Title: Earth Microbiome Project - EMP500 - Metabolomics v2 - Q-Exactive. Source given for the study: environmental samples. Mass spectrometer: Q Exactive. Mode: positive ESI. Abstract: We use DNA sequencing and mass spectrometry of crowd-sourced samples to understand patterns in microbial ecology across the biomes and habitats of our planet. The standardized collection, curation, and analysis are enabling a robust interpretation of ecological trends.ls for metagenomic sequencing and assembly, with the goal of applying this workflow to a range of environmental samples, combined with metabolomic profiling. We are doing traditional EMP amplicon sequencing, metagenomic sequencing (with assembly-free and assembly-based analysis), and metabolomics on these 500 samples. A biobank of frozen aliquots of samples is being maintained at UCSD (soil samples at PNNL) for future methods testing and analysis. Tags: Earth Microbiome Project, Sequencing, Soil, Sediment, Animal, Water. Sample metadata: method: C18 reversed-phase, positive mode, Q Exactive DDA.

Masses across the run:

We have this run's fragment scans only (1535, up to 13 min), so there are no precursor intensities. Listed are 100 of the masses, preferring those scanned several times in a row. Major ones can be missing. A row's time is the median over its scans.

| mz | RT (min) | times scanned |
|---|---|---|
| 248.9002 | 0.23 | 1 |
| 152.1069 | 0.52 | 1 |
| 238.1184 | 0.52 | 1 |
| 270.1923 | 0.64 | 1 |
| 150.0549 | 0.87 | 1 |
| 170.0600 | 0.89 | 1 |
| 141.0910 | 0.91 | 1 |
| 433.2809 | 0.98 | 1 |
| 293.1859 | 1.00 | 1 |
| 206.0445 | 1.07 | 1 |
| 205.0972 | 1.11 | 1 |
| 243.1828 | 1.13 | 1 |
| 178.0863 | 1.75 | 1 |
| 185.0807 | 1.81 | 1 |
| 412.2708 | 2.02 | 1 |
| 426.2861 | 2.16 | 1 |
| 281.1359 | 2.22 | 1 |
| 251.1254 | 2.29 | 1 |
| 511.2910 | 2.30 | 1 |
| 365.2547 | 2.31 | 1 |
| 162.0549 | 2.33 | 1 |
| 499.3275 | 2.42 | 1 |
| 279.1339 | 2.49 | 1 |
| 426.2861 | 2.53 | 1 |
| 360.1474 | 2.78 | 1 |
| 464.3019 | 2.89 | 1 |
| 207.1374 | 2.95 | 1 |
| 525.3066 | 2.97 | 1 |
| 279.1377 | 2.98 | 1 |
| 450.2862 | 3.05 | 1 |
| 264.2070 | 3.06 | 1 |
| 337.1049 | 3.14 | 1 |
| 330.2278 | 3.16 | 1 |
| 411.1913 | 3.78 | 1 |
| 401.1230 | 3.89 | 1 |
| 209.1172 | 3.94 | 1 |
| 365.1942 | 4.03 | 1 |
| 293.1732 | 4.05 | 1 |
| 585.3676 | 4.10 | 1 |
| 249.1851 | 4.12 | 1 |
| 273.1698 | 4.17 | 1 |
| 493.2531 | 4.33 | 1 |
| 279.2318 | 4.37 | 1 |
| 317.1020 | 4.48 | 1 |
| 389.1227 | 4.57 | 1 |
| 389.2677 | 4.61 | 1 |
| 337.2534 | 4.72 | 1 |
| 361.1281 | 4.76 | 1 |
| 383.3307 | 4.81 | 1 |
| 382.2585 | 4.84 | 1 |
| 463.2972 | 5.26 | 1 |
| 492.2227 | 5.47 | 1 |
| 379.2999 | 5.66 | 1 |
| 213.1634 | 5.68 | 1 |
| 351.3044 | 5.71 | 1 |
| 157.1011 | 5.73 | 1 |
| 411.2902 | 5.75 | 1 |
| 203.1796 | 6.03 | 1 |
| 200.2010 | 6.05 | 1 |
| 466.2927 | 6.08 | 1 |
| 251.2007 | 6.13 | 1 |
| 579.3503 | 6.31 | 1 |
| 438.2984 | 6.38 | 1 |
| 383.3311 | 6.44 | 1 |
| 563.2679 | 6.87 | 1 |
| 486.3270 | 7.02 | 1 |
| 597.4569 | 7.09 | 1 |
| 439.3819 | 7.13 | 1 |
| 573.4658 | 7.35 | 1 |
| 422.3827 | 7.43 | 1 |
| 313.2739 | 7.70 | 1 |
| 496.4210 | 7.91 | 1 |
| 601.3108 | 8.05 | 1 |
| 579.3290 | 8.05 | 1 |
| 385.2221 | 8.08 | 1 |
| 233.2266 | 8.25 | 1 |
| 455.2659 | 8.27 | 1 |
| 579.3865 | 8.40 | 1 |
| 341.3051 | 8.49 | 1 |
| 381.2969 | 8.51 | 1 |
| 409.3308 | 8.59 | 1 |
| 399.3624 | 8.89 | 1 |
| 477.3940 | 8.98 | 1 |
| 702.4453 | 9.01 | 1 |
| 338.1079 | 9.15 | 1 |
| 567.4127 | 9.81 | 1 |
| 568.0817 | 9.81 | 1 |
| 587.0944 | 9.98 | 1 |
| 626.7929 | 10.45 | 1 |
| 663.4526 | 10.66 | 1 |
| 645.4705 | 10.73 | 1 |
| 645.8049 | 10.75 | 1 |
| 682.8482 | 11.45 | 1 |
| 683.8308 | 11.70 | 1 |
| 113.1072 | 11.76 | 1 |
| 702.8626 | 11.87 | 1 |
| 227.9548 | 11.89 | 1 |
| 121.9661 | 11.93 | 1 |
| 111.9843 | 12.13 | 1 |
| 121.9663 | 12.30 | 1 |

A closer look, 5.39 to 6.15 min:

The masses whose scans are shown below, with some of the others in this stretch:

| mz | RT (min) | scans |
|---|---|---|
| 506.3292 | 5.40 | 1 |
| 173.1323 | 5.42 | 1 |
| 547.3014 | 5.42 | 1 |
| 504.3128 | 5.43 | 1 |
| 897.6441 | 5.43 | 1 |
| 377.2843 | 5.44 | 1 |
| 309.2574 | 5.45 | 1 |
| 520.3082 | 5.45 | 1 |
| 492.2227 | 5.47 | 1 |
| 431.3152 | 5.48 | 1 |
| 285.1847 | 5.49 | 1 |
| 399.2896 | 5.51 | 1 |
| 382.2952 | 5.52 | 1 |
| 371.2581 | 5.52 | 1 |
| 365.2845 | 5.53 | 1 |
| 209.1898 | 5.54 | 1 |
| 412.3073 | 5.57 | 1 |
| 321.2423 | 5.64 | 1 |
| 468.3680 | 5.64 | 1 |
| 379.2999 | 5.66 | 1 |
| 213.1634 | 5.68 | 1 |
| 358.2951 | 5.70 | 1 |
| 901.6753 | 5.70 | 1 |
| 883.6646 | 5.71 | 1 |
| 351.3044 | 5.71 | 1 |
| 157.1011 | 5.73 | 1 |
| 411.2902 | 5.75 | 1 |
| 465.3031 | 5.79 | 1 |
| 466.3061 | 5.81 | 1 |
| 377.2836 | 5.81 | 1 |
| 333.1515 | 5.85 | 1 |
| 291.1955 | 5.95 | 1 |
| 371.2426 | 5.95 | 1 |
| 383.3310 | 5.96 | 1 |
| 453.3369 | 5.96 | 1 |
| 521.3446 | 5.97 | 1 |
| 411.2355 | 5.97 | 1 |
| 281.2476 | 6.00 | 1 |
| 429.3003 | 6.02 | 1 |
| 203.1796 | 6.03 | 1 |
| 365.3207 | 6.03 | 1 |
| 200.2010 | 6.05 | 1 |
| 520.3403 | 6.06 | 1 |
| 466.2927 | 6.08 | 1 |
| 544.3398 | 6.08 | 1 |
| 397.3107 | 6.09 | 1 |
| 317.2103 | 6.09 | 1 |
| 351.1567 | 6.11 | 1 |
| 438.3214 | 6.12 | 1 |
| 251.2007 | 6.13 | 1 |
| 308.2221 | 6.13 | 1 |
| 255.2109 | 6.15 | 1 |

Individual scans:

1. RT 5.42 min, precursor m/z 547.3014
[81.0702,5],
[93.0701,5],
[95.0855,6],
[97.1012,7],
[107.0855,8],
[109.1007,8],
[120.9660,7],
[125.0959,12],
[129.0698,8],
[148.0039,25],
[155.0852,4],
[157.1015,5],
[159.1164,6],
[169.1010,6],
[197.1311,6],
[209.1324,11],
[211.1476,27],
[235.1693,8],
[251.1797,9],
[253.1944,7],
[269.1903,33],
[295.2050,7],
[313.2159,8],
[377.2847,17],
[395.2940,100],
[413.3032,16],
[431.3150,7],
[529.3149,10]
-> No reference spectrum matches. Formula: undetermined. Small ions: 169.1010 C13H13+, 159.1164 C12H15+, 157.1015 C12H13+, 129.0698 C10H9+, 125.0959 C8H13O+, 109.1007 C8H13+, 107.0855 C8H11+, 97.1012 C7H13+, 95.0855 C7H11+, 93.0701 C7H9+.

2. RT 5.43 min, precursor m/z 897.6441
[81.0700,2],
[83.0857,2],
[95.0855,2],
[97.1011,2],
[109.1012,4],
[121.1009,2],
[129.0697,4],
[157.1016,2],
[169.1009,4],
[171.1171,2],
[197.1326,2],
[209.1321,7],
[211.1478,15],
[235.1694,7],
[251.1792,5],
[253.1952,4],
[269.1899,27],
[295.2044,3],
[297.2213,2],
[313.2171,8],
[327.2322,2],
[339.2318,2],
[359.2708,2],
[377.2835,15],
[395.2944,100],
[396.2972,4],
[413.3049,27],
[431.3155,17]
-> Best ion formula, uncertain: C54H89O10+. Confidence 0.78.
Peak assignments: 109.1012 C8H13+; 129.0697 C10H9+; 209.1321 C16H17+; 211.1478 C16H19+; 235.1694 C15H23O2+; 251.1792 C19H23+; 253.1952 C19H25+; 269.1899 C19H25O+; 313.2171 C21H29O2+; 377.2835 C27H37O+; 395.2944 C27H39O2+; 413.3049 C27H41O3+; 431.3155 C27H43O4+

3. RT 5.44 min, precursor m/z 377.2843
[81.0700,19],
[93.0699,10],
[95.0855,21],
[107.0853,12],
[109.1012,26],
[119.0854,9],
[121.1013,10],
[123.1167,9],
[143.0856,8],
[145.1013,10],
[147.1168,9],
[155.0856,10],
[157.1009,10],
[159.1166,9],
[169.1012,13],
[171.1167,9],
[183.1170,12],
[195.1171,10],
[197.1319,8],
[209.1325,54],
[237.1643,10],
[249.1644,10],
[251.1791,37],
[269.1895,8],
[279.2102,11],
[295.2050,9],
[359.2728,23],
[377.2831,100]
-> The ion is C27H37O+. Confidence 0.90.
Peak assignments: 81.0700 C6H9+; 93.0699 C7H9+; 95.0855 C7H11+; 107.0853 C8H11+; 109.1012 C8H13+; 119.0854 C9H11+; 121.1013 C9H13+; 123.1167 C9H15+; 143.0856 C11H11+; 145.1013 C11H13+; 147.1168 C11H15+; 155.0856 C12H11+; 157.1009 C12H13+; 159.1166 C12H15+; 169.1012 C13H13+; 171.1167 C13H15+; 183.1170 C14H15+ (loss of C13H22O); 195.1171 C15H15+ (loss of C12H22O); 197.1319 C15H17+ (loss of C12H20O); 209.1325 C16H17+ (loss of C11H20O); 237.1643 C18H21+ (loss of C9H16O); 249.1644 C19H21+ (loss of C8H16O); 251.1791 C19H23+ (loss of C8H14O); 269.1895 C19H25O+ (loss of C8H12); 279.2102 C21H27+ (loss of C6H10O); 295.2050 C21H27O+ (loss of C6H10); 359.2728 C27H35+ (loss of H2O); 377.2831 precursor

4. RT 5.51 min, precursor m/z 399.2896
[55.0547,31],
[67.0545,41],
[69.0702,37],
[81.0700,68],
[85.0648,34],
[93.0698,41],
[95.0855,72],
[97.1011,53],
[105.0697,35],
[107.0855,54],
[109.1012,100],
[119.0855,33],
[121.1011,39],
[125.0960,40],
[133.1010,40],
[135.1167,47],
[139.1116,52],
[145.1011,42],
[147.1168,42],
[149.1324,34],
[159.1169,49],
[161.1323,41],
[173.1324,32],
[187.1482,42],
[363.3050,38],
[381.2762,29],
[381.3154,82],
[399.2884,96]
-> The ion is C26H39O3+. Confidence 0.96.
Peak assignments: 55.0547 C4H7+; 67.0545 C5H7+; 69.0702 C5H9+; 81.0700 C6H9+; 85.0648 C5H9O+; 93.0698 C7H9+; 95.0855 C7H11+; 97.1011 C7H13+; 105.0697 C8H9+; 107.0855 C8H11+; 109.1012 C8H13+; 119.0855 C9H11+; 121.1011 C9H13+; 125.0960 C8H13O+; 133.1010 C10H13+; 135.1167 C10H15+; 139.1116 C9H15O+; 145.1011 C11H13+; 147.1168 C11H15+; 149.1324 C11H17+; 159.1169 C12H15+; 161.1323 C12H17+; 173.1324 C13H17+; 187.1482 C14H19+; 399.2884 precursor

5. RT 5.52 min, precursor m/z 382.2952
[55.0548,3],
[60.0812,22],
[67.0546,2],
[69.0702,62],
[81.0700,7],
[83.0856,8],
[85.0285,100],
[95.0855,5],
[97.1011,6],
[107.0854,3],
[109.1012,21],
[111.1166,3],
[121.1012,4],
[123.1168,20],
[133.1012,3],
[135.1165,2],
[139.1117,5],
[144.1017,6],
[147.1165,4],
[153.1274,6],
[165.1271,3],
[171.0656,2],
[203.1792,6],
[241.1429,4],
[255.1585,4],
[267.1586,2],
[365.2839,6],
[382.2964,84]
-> Level 3: related to CAR 18:2, with -C3H6 (-42.0470 Da). Ion C22H40NO4+, neutral C22H39NO4. Reads as C3H6 fewer (shorter chain). The formula is firmer than the structure.
Peak assignments: 55.0548 C4H7+; 60.0812 C3H10N+; 67.0546 C5H7+; 69.0702 C5H9+; 81.0700 C6H9+; 83.0856 C6H11+; 85.0285 C4H5O2+; 95.0855 C7H11+; 97.1011 C7H13+; 109.1012 C8H13+; 111.1166 C8H15+; 121.1012 C9H13+; 123.1168 C9H15+; 144.1017 C7H14NO2+; 147.1165 C11H15+; 203.1792 C15H23+ (loss of C7H17NO4); 382.2964 precursor

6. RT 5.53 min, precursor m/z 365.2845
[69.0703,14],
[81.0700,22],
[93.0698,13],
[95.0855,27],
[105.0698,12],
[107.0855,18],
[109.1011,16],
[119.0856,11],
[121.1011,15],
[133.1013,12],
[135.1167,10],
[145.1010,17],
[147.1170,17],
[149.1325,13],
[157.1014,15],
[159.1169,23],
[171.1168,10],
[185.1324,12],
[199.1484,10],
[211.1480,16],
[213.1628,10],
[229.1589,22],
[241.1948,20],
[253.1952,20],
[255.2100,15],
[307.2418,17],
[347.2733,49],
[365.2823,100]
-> The ion is C26H37O+. May be an in-source fragment. Confidence 0.97.
Peak assignments: 69.0703 C5H9+; 81.0700 C6H9+; 93.0698 C7H9+; 95.0855 C7H11+; 105.0698 C8H9+; 107.0855 C8H11+; 109.1011 C8H13+; 119.0856 C9H11+; 121.1011 C9H13+; 133.1013 C10H13+; 135.1167 C10H15+; 145.1010 C11H13+; 147.1170 C11H15+; 149.1325 C11H17+; 157.1014 C12H13+; 159.1169 C12H15+; 171.1168 C13H15+ (loss of C13H22O); 185.1324 C14H17+ (loss of C12H20O); 199.1484 C15H19+ (loss of C11H18O); 211.1480 C16H19+ (loss of C10H18O); 213.1628 C16H21+ (loss of C10H16O); 229.1589 C16H21O+ (loss of C10H16); 241.1948 C18H25+ (loss of C8H12O); 253.1952 C19H25+ (loss of C7H12O); 255.2100 C19H27+ (loss of C7H10O); 307.2418 C23H31+ (loss of C3H6O); 347.2733 C26H35+ (loss of H2O); 365.2823 precursor

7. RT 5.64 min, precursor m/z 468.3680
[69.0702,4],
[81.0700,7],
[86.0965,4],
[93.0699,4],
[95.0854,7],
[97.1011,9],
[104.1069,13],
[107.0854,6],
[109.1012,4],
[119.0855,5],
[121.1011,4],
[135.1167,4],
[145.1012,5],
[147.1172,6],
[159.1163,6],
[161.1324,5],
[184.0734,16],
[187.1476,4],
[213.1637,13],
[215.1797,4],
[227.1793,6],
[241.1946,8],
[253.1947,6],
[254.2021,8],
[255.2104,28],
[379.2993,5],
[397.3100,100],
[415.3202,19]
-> The ion is C27H50NO5+. Confidence 1.00.
Peak assignments: 81.0700 C6H9+; 95.0854 C7H11+; 97.1011 C7H13+; 107.0854 C8H11+; 109.1012 C8H13+; 119.0855 C9H11+; 121.1011 C9H13+; 135.1167 C10H15+; 145.1012 C11H13+; 147.1172 C11H15+; 159.1163 C12H15+; 161.1324 C12H17+; 187.1476 C14H19+; 213.1637 C16H21+; 215.1797 C16H23+; 227.1793 C17H23+; 241.1946 C18H25+; 253.1947 C19H25+; 255.2104 C19H27+; 379.2993 C27H39O+; 397.3100 C27H41O2+; 415.3202 C27H43O3+ (loss of 2 H2O + NH3)

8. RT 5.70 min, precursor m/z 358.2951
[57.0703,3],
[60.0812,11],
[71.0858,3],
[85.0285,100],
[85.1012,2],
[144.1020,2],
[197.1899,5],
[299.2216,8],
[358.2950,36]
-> Level 3: CAR 13:0 | C20H39NO4 | [M+H]+. The spectrum gives chain length, not branching or attachment site.
Peak assignments: 60.0812 C3H10N+; 85.0285 C4H5O2+; 197.1899 C13H25O+ (loss of C7H15NO3); 299.2216 C17H31O4+ (loss of C3H9N); 358.2950 precursor

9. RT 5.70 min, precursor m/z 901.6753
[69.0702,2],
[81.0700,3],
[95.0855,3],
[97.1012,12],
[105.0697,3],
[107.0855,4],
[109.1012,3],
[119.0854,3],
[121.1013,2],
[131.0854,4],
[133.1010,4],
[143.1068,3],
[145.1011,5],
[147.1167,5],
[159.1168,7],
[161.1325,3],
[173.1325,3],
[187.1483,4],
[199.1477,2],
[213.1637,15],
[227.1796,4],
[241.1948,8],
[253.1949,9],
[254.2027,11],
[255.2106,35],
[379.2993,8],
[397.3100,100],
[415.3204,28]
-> The ion is C54H93O10+. Confidence 1.00.
Peak assignments: 97.1012 C7H13+; 145.1011 C11H13+; 147.1167 C11H15+; 159.1168 C12H15+; 213.1637 C16H21+; 241.1948 C18H25+; 253.1949 C19H25+; 254.2027 C19H26+•; 255.2106 C19H27+; 379.2993 C27H39O+; 397.3100 C27H41O2+; 415.3204 C27H43O3+
Possible structures for C27H46O5 [2M+H]+ (probability): CC(CCCC(C)C1C(O)CC2C3C(O)CC4CC(O)CCC4(C)C3CCC21C)C(=O)O (24%); trihydroxycholestanoic acid, CC(CCCC(C)C1CCC2C3C(O)CC4CC(O)CCC4(C)C3CC(O)C12C)C(=O)O (13%); CC(CCCC(C)C1CC(O)C2C3C(O)CC4CC(O)CCC4(C)C3CCC12C)C(=O)O (4%); none of these (59%)

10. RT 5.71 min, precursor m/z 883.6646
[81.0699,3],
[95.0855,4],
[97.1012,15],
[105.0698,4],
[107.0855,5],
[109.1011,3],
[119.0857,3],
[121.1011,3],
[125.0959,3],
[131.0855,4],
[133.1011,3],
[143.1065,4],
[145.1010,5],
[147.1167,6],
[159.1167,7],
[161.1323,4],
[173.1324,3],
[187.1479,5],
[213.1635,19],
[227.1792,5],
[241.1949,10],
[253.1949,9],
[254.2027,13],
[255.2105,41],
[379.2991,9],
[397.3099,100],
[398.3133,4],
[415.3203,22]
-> The ion is C54H91O9+. This ion alone may not settle the call. Confidence 0.92.
Peak assignments: 97.1012 C7H13+; 107.0855 C8H11+; 145.1010 C11H13+; 147.1167 C11H15+; 159.1167 C12H15+; 161.1323 C12H17+; 187.1479 C14H19+; 213.1635 C16H21+; 227.1792 C17H23+; 241.1949 C18H25+; 253.1949 C19H25+; 254.2027 C19H26+•; 255.2105 C19H27+; 379.2991 C27H39O+; 397.3099 C27H41O2+; 415.3203 C27H43O3+

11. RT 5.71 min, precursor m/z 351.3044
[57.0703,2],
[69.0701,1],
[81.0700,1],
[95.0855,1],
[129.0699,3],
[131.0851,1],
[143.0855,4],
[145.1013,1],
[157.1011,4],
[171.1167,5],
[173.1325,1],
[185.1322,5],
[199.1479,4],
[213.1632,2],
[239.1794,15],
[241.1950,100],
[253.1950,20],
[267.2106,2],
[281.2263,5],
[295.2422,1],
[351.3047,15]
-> Best ion formula, uncertain: C26H39+. Confidence 0.84.
Peak assignments: 143.0855 C11H11+; 157.1011 C12H13+ (loss of C14H26); 171.1167 C13H15+ (loss of C13H24); 185.1322 C14H17+ (loss of C12H22); 199.1479 C15H19+ (loss of C11H20); 239.1794 C18H23+ (loss of C8H16); 241.1950 C18H25+ (loss of C8H14); 253.1950 C19H25+ (loss of C7H14); 281.2263 C21H29+ (loss of C5H10); 351.3047 precursor

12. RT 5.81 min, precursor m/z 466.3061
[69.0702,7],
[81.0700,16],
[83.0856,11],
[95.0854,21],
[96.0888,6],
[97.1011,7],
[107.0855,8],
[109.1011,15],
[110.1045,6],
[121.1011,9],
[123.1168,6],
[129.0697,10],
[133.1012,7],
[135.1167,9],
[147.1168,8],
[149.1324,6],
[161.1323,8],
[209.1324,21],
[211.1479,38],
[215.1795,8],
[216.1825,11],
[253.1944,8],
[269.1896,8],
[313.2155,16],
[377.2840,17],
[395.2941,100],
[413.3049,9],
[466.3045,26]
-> C27H45O4S+; most likely C27H48O6S as [M+H-2H2O]+. No structure assigned. The selected precursor is its M+1 isotope peak. Confidence 0.76.

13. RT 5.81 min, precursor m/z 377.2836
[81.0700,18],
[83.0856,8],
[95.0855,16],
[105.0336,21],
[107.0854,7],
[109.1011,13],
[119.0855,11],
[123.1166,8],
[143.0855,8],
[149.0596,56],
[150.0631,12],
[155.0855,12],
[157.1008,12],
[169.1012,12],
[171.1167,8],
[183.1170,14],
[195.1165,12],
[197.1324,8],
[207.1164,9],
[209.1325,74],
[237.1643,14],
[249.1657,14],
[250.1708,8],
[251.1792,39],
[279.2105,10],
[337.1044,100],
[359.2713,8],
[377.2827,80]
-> The ion is C27H37O+. Confidence 0.90.
Peak assignments: 81.0700 C6H9+; 83.0856 C6H11+; 95.0855 C7H11+; 105.0336 C7H5O+; 107.0854 C8H11+; 109.1011 C8H13+; 119.0855 C9H11+; 123.1166 C9H15+; 143.0855 C11H11+; 155.0855 C12H11+; 157.1008 C12H13+; 169.1012 C13H13+; 171.1167 C13H15+; 183.1170 C14H15+ (loss of C13H22O); 195.1165 C15H15+ (loss of C12H22O); 197.1324 C15H17+ (loss of C12H20O); 207.1164 C16H15+ (loss of C11H22O); 209.1325 C16H17+ (loss of C11H20O); 237.1643 C18H21+ (loss of C9H16O); 251.1792 C19H23+ (loss of C8H14O); 279.2105 C21H27+ (loss of C6H10O); 377.2827 precursor
Possible structures for C27H40O3 [M+H-2H2O]+ (probability): CC(C=CC(O)C1CC1)C1CCC2C3=CC=C4CC(O)CC(O)C4(C)C3CCC21C (8%); Calcipotriol, C=C1C(=CC=C2CCCC3(C)C2CCC3C(C)C=CC(O)C2CC2)CC(O)CC1O (5%); none of these (87%)

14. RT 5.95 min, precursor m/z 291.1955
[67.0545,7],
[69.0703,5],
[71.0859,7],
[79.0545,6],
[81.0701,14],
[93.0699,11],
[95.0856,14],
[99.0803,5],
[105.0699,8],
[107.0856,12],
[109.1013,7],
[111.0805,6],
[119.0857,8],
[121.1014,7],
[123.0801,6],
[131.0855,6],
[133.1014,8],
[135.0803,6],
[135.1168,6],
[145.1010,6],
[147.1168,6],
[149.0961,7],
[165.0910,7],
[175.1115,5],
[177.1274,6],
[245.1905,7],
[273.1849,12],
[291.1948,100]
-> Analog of FA 18:4; mass difference +13.9793, +O -H2. That gives C18H26O3 ([M+H]+). Suggests CH2 oxidized to a carbonyl. The scaffold is a hypothesis.
Peak assignments: 67.0545 C5H7+; 69.0703 C5H9+; 71.0859 C5H11+; 79.0545 C6H7+; 81.0701 C6H9+; 93.0699 C7H9+ (loss of C11H18O3); 95.0856 C7H11+ (loss of C11H16O3); 99.0803 C6H11O+ (loss of C12H16O2); 105.0699 C8H9+ (loss of C10H18O3); 107.0856 C8H11+ (loss of C10H16O3); 109.1013 C8H13+ (loss of C10H14O3); 111.0805 C7H11O+ (loss of C11H16O2); 119.0857 C9H11+ (loss of C9H16O3); 121.1014 C9H13+ (loss of C9H14O3); 123.0801 C8H11O+ (loss of C10H16O2); 131.0855 C10H11+ (loss of C8H16O3); 133.1014 C10H13+ (loss of C8H14O3); 135.0803 C9H11O+ (loss of C9H16O2); 135.1168 C10H15+ (loss of C8H12O3); 145.1010 C11H13+ (loss of C7H14O3); 147.1168 C11H15+ (loss of C7H12O3); 149.0961 C10H13O+ (loss of C8H14O2); 165.0910 C10H13O2+ (loss of C8H14O); 175.1115 C12H15O+ (loss of C6H12O2); 177.1274 C12H17O+ (loss of C6H10O2); 273.1849 C18H25O2+ (loss of H2O); 291.1948 precursor

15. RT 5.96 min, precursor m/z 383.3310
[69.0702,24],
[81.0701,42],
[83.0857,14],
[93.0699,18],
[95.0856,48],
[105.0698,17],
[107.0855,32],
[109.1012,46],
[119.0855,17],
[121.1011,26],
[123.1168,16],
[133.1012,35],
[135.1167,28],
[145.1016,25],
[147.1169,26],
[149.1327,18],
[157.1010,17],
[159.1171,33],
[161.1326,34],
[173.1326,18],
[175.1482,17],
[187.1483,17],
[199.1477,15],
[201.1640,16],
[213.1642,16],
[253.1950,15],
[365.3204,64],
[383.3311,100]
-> The ion is C27H43O+. Confidence 1.00.
Peak assignments: 69.0702 C5H9+; 81.0701 C6H9+; 83.0857 C6H11+; 93.0699 C7H9+; 95.0856 C7H11+; 105.0698 C8H9+; 107.0855 C8H11+; 109.1012 C8H13+; 119.0855 C9H11+; 121.1011 C9H13+; 123.1168 C9H15+; 133.1012 C10H13+; 135.1167 C10H15+; 145.1016 C11H13+; 147.1169 C11H15+; 149.1327 C11H17+; 157.1010 C12H13+; 159.1171 C12H15+; 161.1326 C12H17+; 173.1326 C13H17+; 175.1482 C13H19+; 187.1483 C14H19+ (loss of C13H24O); 199.1477 C15H19+ (loss of C12H24O); 201.1640 C15H21+ (loss of C12H22O); 213.1642 C16H21+ (loss of C11H22O); 253.1950 C19H25+ (loss of C8H18O); 365.3204 C27H41+ (loss of H2O); 383.3311 precursor

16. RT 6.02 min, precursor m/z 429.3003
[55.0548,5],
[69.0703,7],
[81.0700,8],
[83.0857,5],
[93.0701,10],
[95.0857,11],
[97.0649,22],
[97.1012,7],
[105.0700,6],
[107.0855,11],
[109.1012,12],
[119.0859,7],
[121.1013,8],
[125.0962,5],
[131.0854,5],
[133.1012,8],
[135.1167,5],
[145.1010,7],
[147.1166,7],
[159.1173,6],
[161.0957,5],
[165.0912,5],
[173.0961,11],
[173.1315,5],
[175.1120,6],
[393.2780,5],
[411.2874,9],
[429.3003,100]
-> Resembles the [M+H]+ spectrum of Prorenoate (CC12CCC(=O)C=C1C1CC1C1C2CCC2(C)C1CCC2(O)CCC(=O)O, m/z 373.2373); the precursor differs by +C4H8. Likely C27H40O4, observed as [M+H]+. The scaffold is a hypothesis.
Peak assignments: 55.0548 C4H7+; 69.0703 C5H9+; 81.0700 C6H9+; 93.0701 C7H9+; 95.0857 C7H11+; 97.0649 C6H9O+; 105.0700 C8H9+; 107.0855 C8H11+; 109.1012 C8H13+; 119.0859 C9H11+; 125.0962 C8H13O+; 131.0854 C10H11+; 133.1012 C10H13+; 135.1167 C10H15+; 145.1010 C11H13+; 147.1166 C11H15+; 159.1173 C12H15+; 161.0957 C11H13O+; 165.0912 C10H13O2+; 173.0961 C12H13O+; 173.1315 C13H17+; 393.2780 C27H37O2+ (loss of 2 H2O); 429.3003 precursor

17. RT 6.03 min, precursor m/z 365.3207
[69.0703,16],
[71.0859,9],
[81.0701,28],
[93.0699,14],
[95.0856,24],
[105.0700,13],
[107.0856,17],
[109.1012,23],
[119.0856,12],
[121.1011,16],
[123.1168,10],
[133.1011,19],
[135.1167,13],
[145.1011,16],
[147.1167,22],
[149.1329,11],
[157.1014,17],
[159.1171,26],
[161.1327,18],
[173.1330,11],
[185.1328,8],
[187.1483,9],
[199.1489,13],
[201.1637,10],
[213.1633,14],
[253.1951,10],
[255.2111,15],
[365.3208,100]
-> The ion is C27H41+. Confidence 0.99. Class: Steroids and steroid derivatives.
Peak assignments: 69.0703 C5H9+; 71.0859 C5H11+; 81.0701 C6H9+; 93.0699 C7H9+; 95.0856 C7H11+; 105.0700 C8H9+; 107.0856 C8H11+; 109.1012 C8H13+; 119.0856 C9H11+; 121.1011 C9H13+; 123.1168 C9H15+; 133.1011 C10H13+; 135.1167 C10H15+; 145.1011 C11H13+; 147.1167 C11H15+; 149.1329 C11H17+; 157.1014 C12H13+; 159.1171 C12H15+; 161.1327 C12H17+; 173.1330 C13H17+ (loss of C14H24); 185.1328 C14H17+ (loss of C13H24); 187.1483 C14H19+ (loss of C13H22); 199.1489 C15H19+ (loss of C12H22); 201.1637 C15H21+ (loss of C12H20); 213.1633 C16H21+ (loss of C11H20); 253.1951 C19H25+ (loss of C8H16); 255.2111 C19H27+ (loss of C8H14); 365.3208 precursor

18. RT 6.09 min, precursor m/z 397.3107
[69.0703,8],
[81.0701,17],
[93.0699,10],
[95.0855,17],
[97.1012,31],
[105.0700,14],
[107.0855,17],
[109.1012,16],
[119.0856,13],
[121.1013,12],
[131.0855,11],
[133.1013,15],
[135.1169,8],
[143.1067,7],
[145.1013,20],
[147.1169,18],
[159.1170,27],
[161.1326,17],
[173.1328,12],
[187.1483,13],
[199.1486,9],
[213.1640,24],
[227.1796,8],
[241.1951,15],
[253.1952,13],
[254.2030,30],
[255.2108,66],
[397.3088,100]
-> The ion is C27H41O2+. Confidence 1.00.
Peak assignments: 69.0703 C5H9+; 81.0701 C6H9+; 93.0699 C7H9+; 95.0855 C7H11+; 97.1012 C7H13+; 105.0700 C8H9+; 107.0855 C8H11+; 109.1012 C8H13+; 119.0856 C9H11+; 121.1013 C9H13+; 131.0855 C10H11+; 133.1013 C10H13+; 135.1169 C10H15+; 143.1067 C8H15O2+; 145.1013 C11H13+; 147.1169 C11H15+; 159.1170 C12H15+; 161.1326 C12H17+; 173.1328 C13H17+; 187.1483 C14H19+; 199.1486 C15H19+ (loss of C12H22O2); 213.1640 C16H21+ (loss of C11H20O2); 227.1796 C17H23+ (loss of C10H18O2); 241.1951 C18H25+ (loss of C9H16O2); 253.1952 C19H25+ (loss of C8H16O2); 254.2030 C19H26+•; 255.2108 C19H27+ (loss of C8H14O2); 397.3088 precursor

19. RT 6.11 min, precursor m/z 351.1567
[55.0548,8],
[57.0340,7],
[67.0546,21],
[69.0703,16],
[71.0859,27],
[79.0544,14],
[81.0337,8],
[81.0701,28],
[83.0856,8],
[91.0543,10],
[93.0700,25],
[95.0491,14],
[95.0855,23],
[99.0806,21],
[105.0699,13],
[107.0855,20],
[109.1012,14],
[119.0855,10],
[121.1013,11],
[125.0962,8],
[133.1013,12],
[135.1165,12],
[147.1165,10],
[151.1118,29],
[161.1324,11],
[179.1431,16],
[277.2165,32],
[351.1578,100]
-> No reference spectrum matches. Formula: undetermined. Small ions: 161.1324 C12H17+, 151.1118 C10H15O+, 147.1165 C11H15+, 135.1165 C10H15+, 133.1013 C10H13+, 125.0962 C8H13O+, 121.1013 C9H13+, 119.0855 C9H11+, 109.1012 C8H13+, 107.0855 C8H11+, 105.0699 C8H9+, 99.0806 C6H11O+, 95.0855 C7H11+, 95.0491 C6H7O+, 93.0700 C7H9+, 91.0543 C7H7+, 83.0856 C6H11+, 81.0701 C6H9+, 81.0337 C5H5O+, 79.0544 C6H7+, 71.0859 C5H11+, 69.0703 C5H9+, 67.0546 C5H7+, 57.0340 C3H5O+. Commonly read as 91.0543 (benzyl or tropylium), though other structures fit.

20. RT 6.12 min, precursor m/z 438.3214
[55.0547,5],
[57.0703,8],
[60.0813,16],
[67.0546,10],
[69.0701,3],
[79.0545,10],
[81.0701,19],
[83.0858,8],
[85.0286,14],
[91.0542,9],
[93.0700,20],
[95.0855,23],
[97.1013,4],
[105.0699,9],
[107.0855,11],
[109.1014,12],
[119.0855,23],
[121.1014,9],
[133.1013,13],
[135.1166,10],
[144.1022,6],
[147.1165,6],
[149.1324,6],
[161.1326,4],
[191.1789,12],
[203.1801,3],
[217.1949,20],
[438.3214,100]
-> Level 3: CAR 18:3;O | C25H43NO5 | [M+H]+. Only the carbons, unsaturation and extra oxygens of the chain are known.
Peak assignments: 55.0547 C4H7+; 57.0703 C4H9+; 60.0813 C3H10N+; 67.0546 C5H7+; 69.0701 C5H9+; 79.0545 C6H7+; 81.0701 C6H9+; 83.0858 C6H11+; 85.0286 C4H5O2+; 91.0542 C7H7+; 93.0700 C7H9+; 95.0855 C7H11+; 97.1013 C7H13+; 105.0699 C8H9+; 107.0855 C8H11+; 109.1014 C8H13+; 119.0855 C9H11+; 121.1014 C9H13+; 133.1013 C10H13+; 135.1166 C10H15+; 144.1022 C7H14NO2+; 147.1165 C11H15+; 149.1324 C11H17+; 161.1326 C12H17+; 191.1789 C14H23+; 203.1801 C15H23+; 217.1949 C16H25+; 438.3214 precursor

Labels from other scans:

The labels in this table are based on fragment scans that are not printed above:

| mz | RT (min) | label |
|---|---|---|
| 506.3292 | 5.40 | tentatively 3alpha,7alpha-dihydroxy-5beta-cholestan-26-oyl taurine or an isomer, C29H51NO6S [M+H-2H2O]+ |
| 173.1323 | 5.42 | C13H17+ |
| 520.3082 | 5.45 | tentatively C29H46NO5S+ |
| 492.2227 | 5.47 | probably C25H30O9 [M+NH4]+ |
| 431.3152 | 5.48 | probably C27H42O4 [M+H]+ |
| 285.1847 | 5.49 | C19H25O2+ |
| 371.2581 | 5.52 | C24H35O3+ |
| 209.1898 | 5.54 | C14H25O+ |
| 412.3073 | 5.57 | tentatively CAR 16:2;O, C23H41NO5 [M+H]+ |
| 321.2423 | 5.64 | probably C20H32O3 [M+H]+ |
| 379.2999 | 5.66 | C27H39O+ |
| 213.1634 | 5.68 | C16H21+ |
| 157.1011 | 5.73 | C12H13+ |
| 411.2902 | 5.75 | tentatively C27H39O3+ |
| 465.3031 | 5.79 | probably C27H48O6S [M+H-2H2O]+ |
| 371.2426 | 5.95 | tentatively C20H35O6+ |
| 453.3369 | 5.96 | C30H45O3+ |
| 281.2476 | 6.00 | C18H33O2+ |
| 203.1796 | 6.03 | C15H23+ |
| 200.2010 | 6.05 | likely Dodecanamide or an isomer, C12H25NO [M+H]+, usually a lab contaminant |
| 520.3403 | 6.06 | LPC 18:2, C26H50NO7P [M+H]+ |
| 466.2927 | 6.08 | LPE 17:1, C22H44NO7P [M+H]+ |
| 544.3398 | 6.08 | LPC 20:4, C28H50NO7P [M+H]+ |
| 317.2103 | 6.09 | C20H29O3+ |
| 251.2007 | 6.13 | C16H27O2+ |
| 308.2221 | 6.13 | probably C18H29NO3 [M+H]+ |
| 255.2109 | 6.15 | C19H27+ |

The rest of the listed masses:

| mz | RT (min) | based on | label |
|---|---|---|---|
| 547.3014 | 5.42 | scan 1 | unknown |
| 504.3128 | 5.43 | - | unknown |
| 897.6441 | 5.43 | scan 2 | tentatively C54H89O10+ |
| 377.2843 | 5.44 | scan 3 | C27H37O+ |
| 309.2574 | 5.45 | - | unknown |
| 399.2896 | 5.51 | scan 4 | C26H39O3+ |
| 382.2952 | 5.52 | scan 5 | C22H40NO4+ |
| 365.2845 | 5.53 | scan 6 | probably C26H37O+ |
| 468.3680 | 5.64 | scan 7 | C27H50NO5+ |
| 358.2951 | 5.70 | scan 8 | CAR 13:0, C20H39NO4 [M+H]+ |
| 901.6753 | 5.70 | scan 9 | C54H93O10+ |
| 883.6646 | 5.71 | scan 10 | probably C54H91O9+ |
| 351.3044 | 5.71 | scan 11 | tentatively C26H39+ |
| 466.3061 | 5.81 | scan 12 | perhaps an isotope peak of C27H45O4S+ |
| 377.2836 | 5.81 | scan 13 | C27H37O+ |
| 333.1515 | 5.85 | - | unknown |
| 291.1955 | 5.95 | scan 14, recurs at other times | probably C18H26O3 [M+H]+ (perhaps background, or a peak's tail) |
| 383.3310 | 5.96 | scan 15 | C27H43O+ |
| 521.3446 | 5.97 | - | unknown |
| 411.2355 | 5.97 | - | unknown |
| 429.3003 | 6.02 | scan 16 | probably C27H40O4 [M+H]+ |
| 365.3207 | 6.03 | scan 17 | C27H41+ |
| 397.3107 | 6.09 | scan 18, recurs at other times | C27H41O2+ (perhaps background, or a peak's tail) |
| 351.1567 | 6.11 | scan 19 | unknown |
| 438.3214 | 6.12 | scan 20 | CAR 18:3;O, C25H43NO5 [M+H]+ |